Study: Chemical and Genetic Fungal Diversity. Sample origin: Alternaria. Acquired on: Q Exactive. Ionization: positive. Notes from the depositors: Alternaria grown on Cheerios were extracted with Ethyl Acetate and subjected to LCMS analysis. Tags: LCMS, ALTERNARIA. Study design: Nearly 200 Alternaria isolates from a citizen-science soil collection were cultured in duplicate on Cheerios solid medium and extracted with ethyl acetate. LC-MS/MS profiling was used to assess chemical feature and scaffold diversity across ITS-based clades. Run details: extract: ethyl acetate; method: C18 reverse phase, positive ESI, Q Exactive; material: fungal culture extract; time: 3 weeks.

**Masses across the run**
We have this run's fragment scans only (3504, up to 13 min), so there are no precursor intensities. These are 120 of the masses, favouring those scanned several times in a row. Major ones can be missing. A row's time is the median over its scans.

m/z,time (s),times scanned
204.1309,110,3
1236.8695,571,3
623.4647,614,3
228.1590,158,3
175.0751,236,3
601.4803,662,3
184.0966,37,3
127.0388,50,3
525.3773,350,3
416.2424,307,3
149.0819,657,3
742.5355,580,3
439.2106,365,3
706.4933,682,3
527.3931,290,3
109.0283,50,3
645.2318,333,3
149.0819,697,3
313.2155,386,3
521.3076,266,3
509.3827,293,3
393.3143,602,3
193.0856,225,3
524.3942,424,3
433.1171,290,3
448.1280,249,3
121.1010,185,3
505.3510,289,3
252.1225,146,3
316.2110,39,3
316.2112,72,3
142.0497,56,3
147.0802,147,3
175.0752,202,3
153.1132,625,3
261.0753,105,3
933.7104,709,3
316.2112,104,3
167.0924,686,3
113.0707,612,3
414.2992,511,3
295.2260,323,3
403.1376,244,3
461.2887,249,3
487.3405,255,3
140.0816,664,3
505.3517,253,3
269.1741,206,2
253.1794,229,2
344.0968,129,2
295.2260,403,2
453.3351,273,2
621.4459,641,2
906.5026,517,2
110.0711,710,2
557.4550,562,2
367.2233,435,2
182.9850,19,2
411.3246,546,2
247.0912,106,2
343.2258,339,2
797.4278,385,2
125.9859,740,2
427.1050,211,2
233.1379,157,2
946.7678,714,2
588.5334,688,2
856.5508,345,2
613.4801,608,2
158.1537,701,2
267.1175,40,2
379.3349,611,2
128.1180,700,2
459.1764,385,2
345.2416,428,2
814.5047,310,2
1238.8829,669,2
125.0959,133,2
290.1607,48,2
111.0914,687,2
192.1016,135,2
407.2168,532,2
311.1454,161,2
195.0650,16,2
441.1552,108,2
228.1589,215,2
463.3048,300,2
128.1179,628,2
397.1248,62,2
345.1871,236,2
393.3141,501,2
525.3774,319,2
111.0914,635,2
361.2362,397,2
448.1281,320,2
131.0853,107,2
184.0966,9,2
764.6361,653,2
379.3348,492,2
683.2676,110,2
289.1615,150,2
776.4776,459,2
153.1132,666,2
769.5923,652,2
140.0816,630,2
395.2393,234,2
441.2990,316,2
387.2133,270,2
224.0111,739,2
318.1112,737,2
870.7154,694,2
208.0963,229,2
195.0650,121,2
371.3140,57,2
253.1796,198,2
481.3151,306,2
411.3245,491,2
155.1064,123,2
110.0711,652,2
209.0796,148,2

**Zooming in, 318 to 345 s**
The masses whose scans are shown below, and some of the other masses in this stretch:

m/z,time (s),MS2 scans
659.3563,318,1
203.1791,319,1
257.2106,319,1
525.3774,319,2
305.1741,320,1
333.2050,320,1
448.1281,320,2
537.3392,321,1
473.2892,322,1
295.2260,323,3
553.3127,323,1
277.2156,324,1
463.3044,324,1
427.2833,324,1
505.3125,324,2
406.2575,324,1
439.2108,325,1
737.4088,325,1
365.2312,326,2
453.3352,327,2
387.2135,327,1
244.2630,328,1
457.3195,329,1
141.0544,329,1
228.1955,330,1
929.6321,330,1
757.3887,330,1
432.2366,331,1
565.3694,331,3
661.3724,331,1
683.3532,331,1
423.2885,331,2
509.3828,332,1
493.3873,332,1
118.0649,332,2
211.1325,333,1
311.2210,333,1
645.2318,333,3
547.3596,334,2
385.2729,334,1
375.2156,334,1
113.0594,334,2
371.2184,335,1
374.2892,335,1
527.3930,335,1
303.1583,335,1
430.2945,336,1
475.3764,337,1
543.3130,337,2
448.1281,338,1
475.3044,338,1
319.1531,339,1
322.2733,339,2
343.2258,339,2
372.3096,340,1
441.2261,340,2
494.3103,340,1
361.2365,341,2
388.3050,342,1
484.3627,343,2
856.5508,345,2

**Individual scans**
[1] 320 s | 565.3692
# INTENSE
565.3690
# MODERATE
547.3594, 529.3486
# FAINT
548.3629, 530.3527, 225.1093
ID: C30H54NaO8+; most likely C30H54O8 as [M+Na]+. No structure assigned.
Assigned peaks: 565.3690 C30H54NaO8+ (precursor); 547.3594 C30H52NaO7+ (loss of H2O); 225.1093 C10H18NaO4+

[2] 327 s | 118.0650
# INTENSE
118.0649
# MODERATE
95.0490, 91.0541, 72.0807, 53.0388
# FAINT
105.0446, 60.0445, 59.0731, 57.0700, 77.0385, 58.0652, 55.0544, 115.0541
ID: Composition C8H8N+; not identified further. This scan alone may not settle the call.

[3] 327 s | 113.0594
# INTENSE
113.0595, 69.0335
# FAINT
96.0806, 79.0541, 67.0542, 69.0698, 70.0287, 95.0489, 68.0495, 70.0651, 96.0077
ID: [M+H-H2O]+ of C6H10O3; best candidate, uncertain: (Hydroxyethyl)methacrylate, C=C(C)C(=O)OCCO.
Assigned peaks: 113.0595 C6H9O2+ (precursor); 95.0489 C6H7O+ (loss of H2O); 69.0698 C5H9+ (loss of CO2); 69.0335 C4H5O+ (loss of C2H4O); 67.0542 C5H7+ (loss of CH2O2)
Chance of each structure for C6H10O3 [M+H-H2O]+: 0.67 (Hydroxyethyl)methacrylate, C=C(C)C(=O)OCCO; 0.33 something else

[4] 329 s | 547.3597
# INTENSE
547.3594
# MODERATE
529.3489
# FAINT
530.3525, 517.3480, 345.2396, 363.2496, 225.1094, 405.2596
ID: Composition C30H52NaO7+; not identified further.
Assigned peaks: 547.3594 C30H52NaO7+ (precursor); 529.3489 C30H50NaO6+ (loss of H2O); 517.3480 C29H50NaO6+ (loss of CH2O); 345.2396 C20H34NaO3+

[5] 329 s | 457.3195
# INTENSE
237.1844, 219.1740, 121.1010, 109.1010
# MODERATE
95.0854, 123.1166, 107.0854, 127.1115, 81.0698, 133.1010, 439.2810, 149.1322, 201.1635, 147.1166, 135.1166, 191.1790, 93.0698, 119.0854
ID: Candidate ion formulas, none certain: C23H45N4O3S+, score 0.46. Fragments with one fitting formula: 149.1322 C11H17+, 147.1166 C11H15+, 135.1166 C10H15+, 133.1010 C10H13+, 127.1115 C8H15O+, 123.1166 C9H15+, 119.0854 C9H11+, 109.1010 C8H13+, 107.0854 C8H11+, 95.0854 C7H11+, 93.0698 C7H9+, 81.0698 C6H9+.

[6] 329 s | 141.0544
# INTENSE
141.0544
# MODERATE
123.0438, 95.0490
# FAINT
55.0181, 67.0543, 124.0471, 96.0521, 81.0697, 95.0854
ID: Composition C7H9O3+; not identified further.
Assigned peaks: 141.0544 C7H9O3+ (precursor); 123.0438 C7H7O2+ (loss of H2O); 95.0490 C6H7O+ (loss of CH2O2); 67.0543 C5H7+ (loss of C2H2O3); 55.0181 C3H3O+ (loss of C4H6O2)

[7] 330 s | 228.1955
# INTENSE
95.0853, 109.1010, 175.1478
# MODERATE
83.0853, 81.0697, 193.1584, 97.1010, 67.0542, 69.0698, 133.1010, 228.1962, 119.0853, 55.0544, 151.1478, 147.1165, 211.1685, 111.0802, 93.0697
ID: Composition C13H26NO2+; not identified further.
Assigned peaks: 228.1962 C13H26NO2+ (precursor); 211.1685 C13H23O2+ (loss of NH3); 193.1584 C13H21O+ (loss of H2O + NH3); 175.1478 C13H19+ (loss of 2 H2O + NH3); 151.1478 C11H19+ (loss of C2H7NO2); 147.1165 C11H15+; 133.1010 C10H13+; 119.0853 C9H11+; 111.0802 C7H11O+ (loss of C6H15NO); 109.1010 C8H13+ (loss of C5H13NO2); 97.1010 C7H13+ (loss of C6H13NO2); 95.0853 C7H11+ (loss of C6H15NO2); 93.0697 C7H9+; 83.0853 C6H11+ (loss of C7H15NO2); 81.0697 C6H9+ (loss of C7H17NO2); 69.0698 C5H9+ (loss of C8H17NO2); 67.0542 C5H7+ (loss of C8H19NO2); 55.0544 C4H7+ (loss of C9H19NO2)

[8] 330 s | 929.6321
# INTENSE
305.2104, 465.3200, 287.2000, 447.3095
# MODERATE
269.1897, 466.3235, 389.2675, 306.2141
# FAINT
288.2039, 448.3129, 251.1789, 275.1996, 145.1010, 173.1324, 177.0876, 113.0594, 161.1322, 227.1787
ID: Composition C54H89O12+; not identified further.
Assigned peaks: 465.3200 C27H45O6+; 447.3095 C27H43O5+; 389.2675 C24H37O4+; 305.2104 C19H29O3+; 287.2000 C19H27O2+; 275.1996 C18H27O2+; 269.1897 C19H25O+; 251.1789 C19H23+; 227.1787 C17H23+; 173.1324 C13H17+; 161.1322 C12H17+; 145.1010 C11H13+; 113.0594 C6H9O2+

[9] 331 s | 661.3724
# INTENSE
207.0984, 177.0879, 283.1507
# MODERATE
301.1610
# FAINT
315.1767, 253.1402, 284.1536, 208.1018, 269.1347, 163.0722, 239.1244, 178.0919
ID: Unassigned.

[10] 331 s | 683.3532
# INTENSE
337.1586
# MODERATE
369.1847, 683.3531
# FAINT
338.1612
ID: No annotation.

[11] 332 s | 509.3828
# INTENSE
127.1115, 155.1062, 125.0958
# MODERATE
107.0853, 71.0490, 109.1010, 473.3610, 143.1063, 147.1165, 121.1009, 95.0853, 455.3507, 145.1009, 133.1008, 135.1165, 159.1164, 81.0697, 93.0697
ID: C30H53O6+; most likely C30H52O6 as [M+H]+. No structure assigned. Likely class: Prenol lipids.
Assigned peaks: 473.3610 C30H49O4+ (loss of 2 H2O); 455.3507 C30H47O3+ (loss of 3 H2O); 159.1164 C12H15+; 155.1062 C9H15O2+; 147.1165 C11H15+; 145.1009 C11H13+; 143.1063 C8H15O2+; 135.1165 C10H15+; 133.1008 C10H13+; 127.1115 C8H15O+; 125.0958 C8H13O+; 109.1010 C8H13+; 107.0853 C8H11+; 95.0853 C7H11+; 93.0697 C7H9+; 81.0697 C6H9+; 71.0490 C4H7O+

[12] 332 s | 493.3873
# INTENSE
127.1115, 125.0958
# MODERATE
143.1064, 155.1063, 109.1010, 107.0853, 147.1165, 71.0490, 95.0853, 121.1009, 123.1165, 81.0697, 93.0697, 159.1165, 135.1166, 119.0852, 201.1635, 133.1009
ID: C30H53O5+; most likely C30H52O5 as [M+H]+. No structure assigned.
Assigned peaks: 201.1635 C15H21+; 159.1165 C12H15+; 155.1063 C9H15O2+; 147.1165 C11H15+; 143.1064 C8H15O2+; 135.1166 C10H15+; 133.1009 C10H13+; 127.1115 C8H15O+; 125.0958 C8H13O+; 123.1165 C9H15+; 119.0852 C9H11+; 109.1010 C8H13+; 107.0853 C8H11+; 95.0853 C7H11+; 93.0697 C7H9+; 81.0697 C6H9+; 71.0490 C4H7O+

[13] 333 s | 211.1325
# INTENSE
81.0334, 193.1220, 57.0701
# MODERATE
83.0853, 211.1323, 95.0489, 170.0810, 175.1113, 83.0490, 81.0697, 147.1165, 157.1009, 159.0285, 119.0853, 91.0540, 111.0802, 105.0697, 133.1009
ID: Composition C12H19O3+; not identified further.
Assigned peaks: 211.1323 C12H19O3+ (precursor); 193.1220 C12H17O2+ (loss of H2O); 175.1113 C12H15O+ (loss of 2 H2O); 157.1009 C12H13+ (loss of 3 H2O); 147.1165 C11H15+ (loss of CH2O2 + H2O); 133.1009 C10H13+ (loss of C2H6O3); 119.0853 C9H11+ (loss of C3H8O3); 111.0802 C7H11O+ (loss of C5H8O2); 105.0697 C8H9+ (loss of C4H10O3); 95.0489 C6H7O+ (loss of C6H12O2); 91.0540 C7H7+ (loss of C5H12O3); 83.0853 C6H11+ (loss of C6H8O3); 83.0490 C5H7O+ (loss of C7H12O2); 81.0697 C6H9+ (loss of C6H10O3); 81.0334 C5H5O+ (loss of C7H14O2); 57.0701 C4H9+ (loss of C8H10O3)

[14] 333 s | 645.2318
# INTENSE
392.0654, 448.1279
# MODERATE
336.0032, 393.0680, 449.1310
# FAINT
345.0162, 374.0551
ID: Best ion formula, uncertain: C33H39O13+. What was isolated is the M+2 isotope of that ion.

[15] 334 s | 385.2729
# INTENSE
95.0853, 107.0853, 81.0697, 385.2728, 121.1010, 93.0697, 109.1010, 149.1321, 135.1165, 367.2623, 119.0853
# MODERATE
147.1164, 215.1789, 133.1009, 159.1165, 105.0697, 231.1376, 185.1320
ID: Composition C25H37O3+; not identified further.
Assigned peaks: 385.2728 C25H37O3+ (precursor); 367.2623 C25H35O2+ (loss of H2O); 231.1376 C15H19O2+ (loss of C10H18O); 215.1789 C16H23+ (loss of C9H14O3); 185.1320 C14H17+; 159.1165 C12H15+; 149.1321 C11H17+; 147.1164 C11H15+; 135.1165 C10H15+; 133.1009 C10H13+; 119.0853 C9H11+; 109.1010 C8H13+; 107.0853 C8H11+; 105.0697 C8H9+; 95.0853 C7H11+; 93.0697 C7H9+; 81.0697 C6H9+

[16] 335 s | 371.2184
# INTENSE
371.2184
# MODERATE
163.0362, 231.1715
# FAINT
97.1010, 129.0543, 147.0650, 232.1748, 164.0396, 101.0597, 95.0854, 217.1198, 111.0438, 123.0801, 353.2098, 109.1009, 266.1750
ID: C21H32NaO4+; most likely C21H32O4 as [M+Na]+. No structure assigned.
Assigned peaks: 371.2184 C21H32NaO4+ (precursor); 231.1715 C14H24NaO+ (loss of C7H8O3); 163.0362 C7H8NaO3+; 147.0650 C6H11O4+; 129.0543 C6H9O3+; 101.0597 C5H9O2+; 97.1010 C7H13+; 95.0854 C7H11+

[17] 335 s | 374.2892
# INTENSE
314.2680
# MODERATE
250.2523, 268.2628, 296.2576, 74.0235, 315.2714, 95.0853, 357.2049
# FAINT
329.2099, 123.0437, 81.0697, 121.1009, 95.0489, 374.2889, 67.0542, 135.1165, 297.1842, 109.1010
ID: C20H40NO5+; most likely C20H39NO5 as [M+H]+. No structure assigned.
Assigned peaks: 374.2889 C20H40NO5+ (precursor); 314.2680 C18H36NO3+ (loss of C2H4O2); 296.2576 C18H34NO2+ (loss of C2H6O3); 268.2628 C17H34NO+ (loss of C3H6O4); 250.2523 C17H32N+ (loss of C3H8O5); 135.1165 C10H15+; 123.0437 C7H7O2+; 109.1010 C8H13+; 95.0853 C7H11+; 95.0489 C6H7O+; 81.0697 C6H9+; 74.0235 C2H4NO2+; 67.0542 C5H7+
Chance of each structure for C20H39NO5 [M+H]+: 0.12 CCCCCCCCCCCCCC(CC(O)C(N)C(=O)O)OC(C)=O (in silico); 0.88 something else

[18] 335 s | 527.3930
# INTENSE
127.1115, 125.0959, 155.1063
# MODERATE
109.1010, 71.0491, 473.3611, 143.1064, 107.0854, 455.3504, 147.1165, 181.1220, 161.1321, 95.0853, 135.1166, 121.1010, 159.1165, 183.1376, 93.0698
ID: C30H55O7+; most likely C30H54O7 as [M+H]+. No structure assigned. Likely class: Prenol lipids.
Assigned peaks: 473.3611 C30H49O4+ (loss of 3 H2O); 455.3504 C30H47O3+; 183.1376 C11H19O2+; 181.1220 C11H17O2+; 161.1321 C12H17+; 159.1165 C12H15+; 155.1063 C9H15O2+; 147.1165 C11H15+; 143.1064 C8H15O2+; 135.1166 C10H15+; 127.1115 C8H15O+; 125.0959 C8H13O+; 109.1010 C8H13+; 107.0854 C8H11+; 95.0853 C7H11+; 93.0698 C7H9+; 71.0491 C4H7O+

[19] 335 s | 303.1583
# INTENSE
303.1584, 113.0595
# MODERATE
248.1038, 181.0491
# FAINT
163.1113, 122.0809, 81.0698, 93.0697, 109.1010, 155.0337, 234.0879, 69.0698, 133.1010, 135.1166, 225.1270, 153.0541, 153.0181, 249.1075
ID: Composition C18H23O4+; not identified further.
Assigned peaks: 303.1584 C18H23O4+ (precursor); 248.1038 C14H16O4+•; 225.1270 C16H17O+ (loss of C2H6O3); 181.0491 C9H9O4+ (loss of C9H14); 163.1113 C11H15O+ (loss of C7H8O3); 155.0337 C7H7O4+ (loss of C11H16); 153.0541 C8H9O3+ (loss of C10H14O); 153.0181 C7H5O4+ (loss of C11H18); 135.1166 C10H15+ (loss of C8H8O4); 133.1010 C10H13+ (loss of C8H10O4); 113.0595 C6H9O2+ (loss of C12H14O2); 109.1010 C8H13+ (loss of C10H10O4); 93.0697 C7H9+; 81.0698 C6H9+; 69.0698 C5H9+

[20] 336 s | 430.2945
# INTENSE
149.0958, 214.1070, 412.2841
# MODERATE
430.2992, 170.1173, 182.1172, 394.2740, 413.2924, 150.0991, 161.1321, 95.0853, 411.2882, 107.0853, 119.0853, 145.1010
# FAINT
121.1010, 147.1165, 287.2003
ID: Likely CCC(C)c1c(O)c(C(=O)C2C3C(C)CC(C)CC3C=CC2C2(C)OC2C)c(O)n1C (C26H39NO4, [M+H]+).
Assigned peaks: 430.2992 C26H40NO4+ (precursor); 413.2924 C26H39NO3+•; 412.2841 C26H38NO3+ (loss of H2O); 394.2740 C26H36NO2+ (loss of 2 H2O); 287.2003 C19H27O2+ (loss of C7H13NO2); 214.1070 C10H16NO4+; 182.1172 C10H16NO2+; 170.1173 C9H16NO2+; 161.1321 C12H17+; 149.0958 C10H13O+; 147.1165 C11H15+; 145.1010 C11H13+; 119.0853 C9H11+; 107.0853 C8H11+; 95.0853 C7H11+
Chance of each structure for C26H39NO4 [M+H]+: 0.76 CCC(C)c1c(O)c(C(=O)C2C3C(C)CC(C)CC3C=CC2C2(C)OC2C)c(O)n1C; 0.08 CC1=CC2CC(C)CC(C)C2C(C(=O)C2=C(O)C(C(C)C)N(C)C2=O)C1C1(C)OC1C; 0.04 CC(C)CC1C(=O)C(=C(O)C2C3C(C)CC(C)CC3C=CC2C2(C)OC2C)C(=O)N1C; 0.04 Trichobotrysin A, CCC(C)C1C(=O)C(=C(O)C2C3C(C)CCCC3C=C(C)C2C2(C)OC2C)C(=O)N1C; 0.08 something else

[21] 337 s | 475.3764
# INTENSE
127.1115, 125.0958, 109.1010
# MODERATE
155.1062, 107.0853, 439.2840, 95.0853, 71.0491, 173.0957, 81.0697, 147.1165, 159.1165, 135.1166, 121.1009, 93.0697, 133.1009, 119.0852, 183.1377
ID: Composition C30H51O4+; not identified further.
Assigned peaks: 183.1377 C11H19O2+; 173.0957 C12H13O+; 159.1165 C12H15+; 155.1062 C9H15O2+; 147.1165 C11H15+; 135.1166 C10H15+; 133.1009 C10H13+; 127.1115 C8H15O+; 125.0958 C8H13O+; 119.0852 C9H11+; 109.1010 C8H13+; 107.0853 C8H11+; 95.0853 C7H11+; 93.0697 C7H9+; 81.0697 C6H9+; 71.0491 C4H7O+

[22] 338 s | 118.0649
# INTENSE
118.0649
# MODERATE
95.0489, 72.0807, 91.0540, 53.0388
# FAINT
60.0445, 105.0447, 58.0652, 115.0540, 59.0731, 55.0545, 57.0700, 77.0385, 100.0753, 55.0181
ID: Best ion formula, uncertain: C8H8N+.

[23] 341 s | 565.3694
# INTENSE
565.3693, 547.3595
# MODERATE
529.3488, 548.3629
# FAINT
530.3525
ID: C30H54NaO8+; most likely C30H54O8 as [M+Na]+. No structure assigned.
Assigned peaks: 565.3693 C30H54NaO8+ (precursor); 547.3595 C30H52NaO7+ (loss of H2O)

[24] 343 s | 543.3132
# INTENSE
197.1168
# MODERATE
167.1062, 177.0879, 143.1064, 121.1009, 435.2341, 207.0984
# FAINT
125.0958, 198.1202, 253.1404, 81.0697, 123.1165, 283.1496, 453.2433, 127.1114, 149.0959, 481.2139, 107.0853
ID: Best ion formula, uncertain: C26H48NaO10+. The call may need more than this one scan.
Assigned peaks: 253.1404 C12H22NaO4+; 207.0984 C10H16NaO3+; 197.1168 C11H17O3+; 177.0879 C9H14NaO2+; 167.1062 C10H15O2+; 143.1064 C8H15O2+; 125.0958 C8H13O+; 123.1165 C9H15+; 81.0697 C6H9+

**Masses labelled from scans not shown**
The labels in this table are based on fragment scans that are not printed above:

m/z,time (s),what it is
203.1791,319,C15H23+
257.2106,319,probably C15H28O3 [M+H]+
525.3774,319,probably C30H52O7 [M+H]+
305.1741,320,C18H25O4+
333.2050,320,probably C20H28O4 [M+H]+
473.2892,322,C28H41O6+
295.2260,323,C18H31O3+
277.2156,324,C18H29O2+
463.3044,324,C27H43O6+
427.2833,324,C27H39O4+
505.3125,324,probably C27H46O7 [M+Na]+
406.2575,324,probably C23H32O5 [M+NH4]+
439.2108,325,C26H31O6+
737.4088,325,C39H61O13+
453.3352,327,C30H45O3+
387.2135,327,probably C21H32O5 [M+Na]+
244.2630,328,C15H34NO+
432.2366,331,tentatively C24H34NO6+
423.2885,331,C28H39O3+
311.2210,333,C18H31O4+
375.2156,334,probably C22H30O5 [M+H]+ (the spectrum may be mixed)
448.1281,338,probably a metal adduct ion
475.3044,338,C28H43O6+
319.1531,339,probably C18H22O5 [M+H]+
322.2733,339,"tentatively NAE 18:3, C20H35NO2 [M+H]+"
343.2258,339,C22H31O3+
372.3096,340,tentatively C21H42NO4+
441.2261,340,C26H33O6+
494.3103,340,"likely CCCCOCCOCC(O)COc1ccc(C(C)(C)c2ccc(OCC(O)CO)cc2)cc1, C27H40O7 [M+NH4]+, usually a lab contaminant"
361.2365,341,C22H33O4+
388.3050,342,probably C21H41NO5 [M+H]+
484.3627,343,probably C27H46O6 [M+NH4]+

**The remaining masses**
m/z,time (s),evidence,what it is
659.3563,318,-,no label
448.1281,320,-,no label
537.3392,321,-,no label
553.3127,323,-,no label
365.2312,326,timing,probably [M+H]+ of the molecule that gives 387.2135 (C21H32O5)
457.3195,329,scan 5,no label
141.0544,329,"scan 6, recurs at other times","C7H9O3+ (perhaps background, or a peak's tail)"
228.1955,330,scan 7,C13H26NO2+
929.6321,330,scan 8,C54H89O12+
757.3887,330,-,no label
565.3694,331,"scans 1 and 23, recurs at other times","probably C30H54O8 [M+Na]+ (perhaps background, or a peak's tail)"
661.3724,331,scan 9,no label
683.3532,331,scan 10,no label
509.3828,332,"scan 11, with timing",probably [M+H-H2O]+ of the molecule that gives 527.3930 (C30H54O7)
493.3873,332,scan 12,probably C30H52O5 [M+H]+
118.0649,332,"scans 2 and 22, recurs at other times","probably C8H8N+ (perhaps background, or a peak's tail)"
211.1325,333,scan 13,C12H19O3+
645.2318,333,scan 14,perhaps an isotope peak of C33H39O13+
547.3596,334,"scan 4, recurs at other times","C30H52NaO7+ (perhaps background, or a peak's tail)"
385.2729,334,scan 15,C25H37O3+
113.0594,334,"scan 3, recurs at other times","tentatively (Hydroxyethyl)methacrylate, C6H10O3 [M+H-H2O]+, usually a lab contaminant (perhaps background, or a peak's tail)"
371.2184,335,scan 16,probably C21H32O4 [M+Na]+
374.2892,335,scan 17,probably C20H39NO5 [M+H]+
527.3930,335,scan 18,probably C30H54O7 [M+H]+
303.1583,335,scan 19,C18H23O4+
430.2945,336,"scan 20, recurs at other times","likely CCC(C)c1c(O)c(C(=O)C2C3C(C)CC(C)CC3C=CC2C2(C)OC2C)c(O)n1C, C26H39NO4 [M+H]+ (perhaps background, or a peak's tail)"
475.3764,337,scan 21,C30H51O4+
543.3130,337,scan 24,tentatively C26H48NaO10+
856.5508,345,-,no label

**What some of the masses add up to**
- At 327 s, 2 masses probably come from one molecule, C21H32O5: 387.2135 [M+Na]+ and 365.2312 [M+H]+.
- At 335 s, 2 masses probably come from one molecule, C30H54O7: 527.3930 [M+H]+ and 509.3828 [M+H-H2O]+.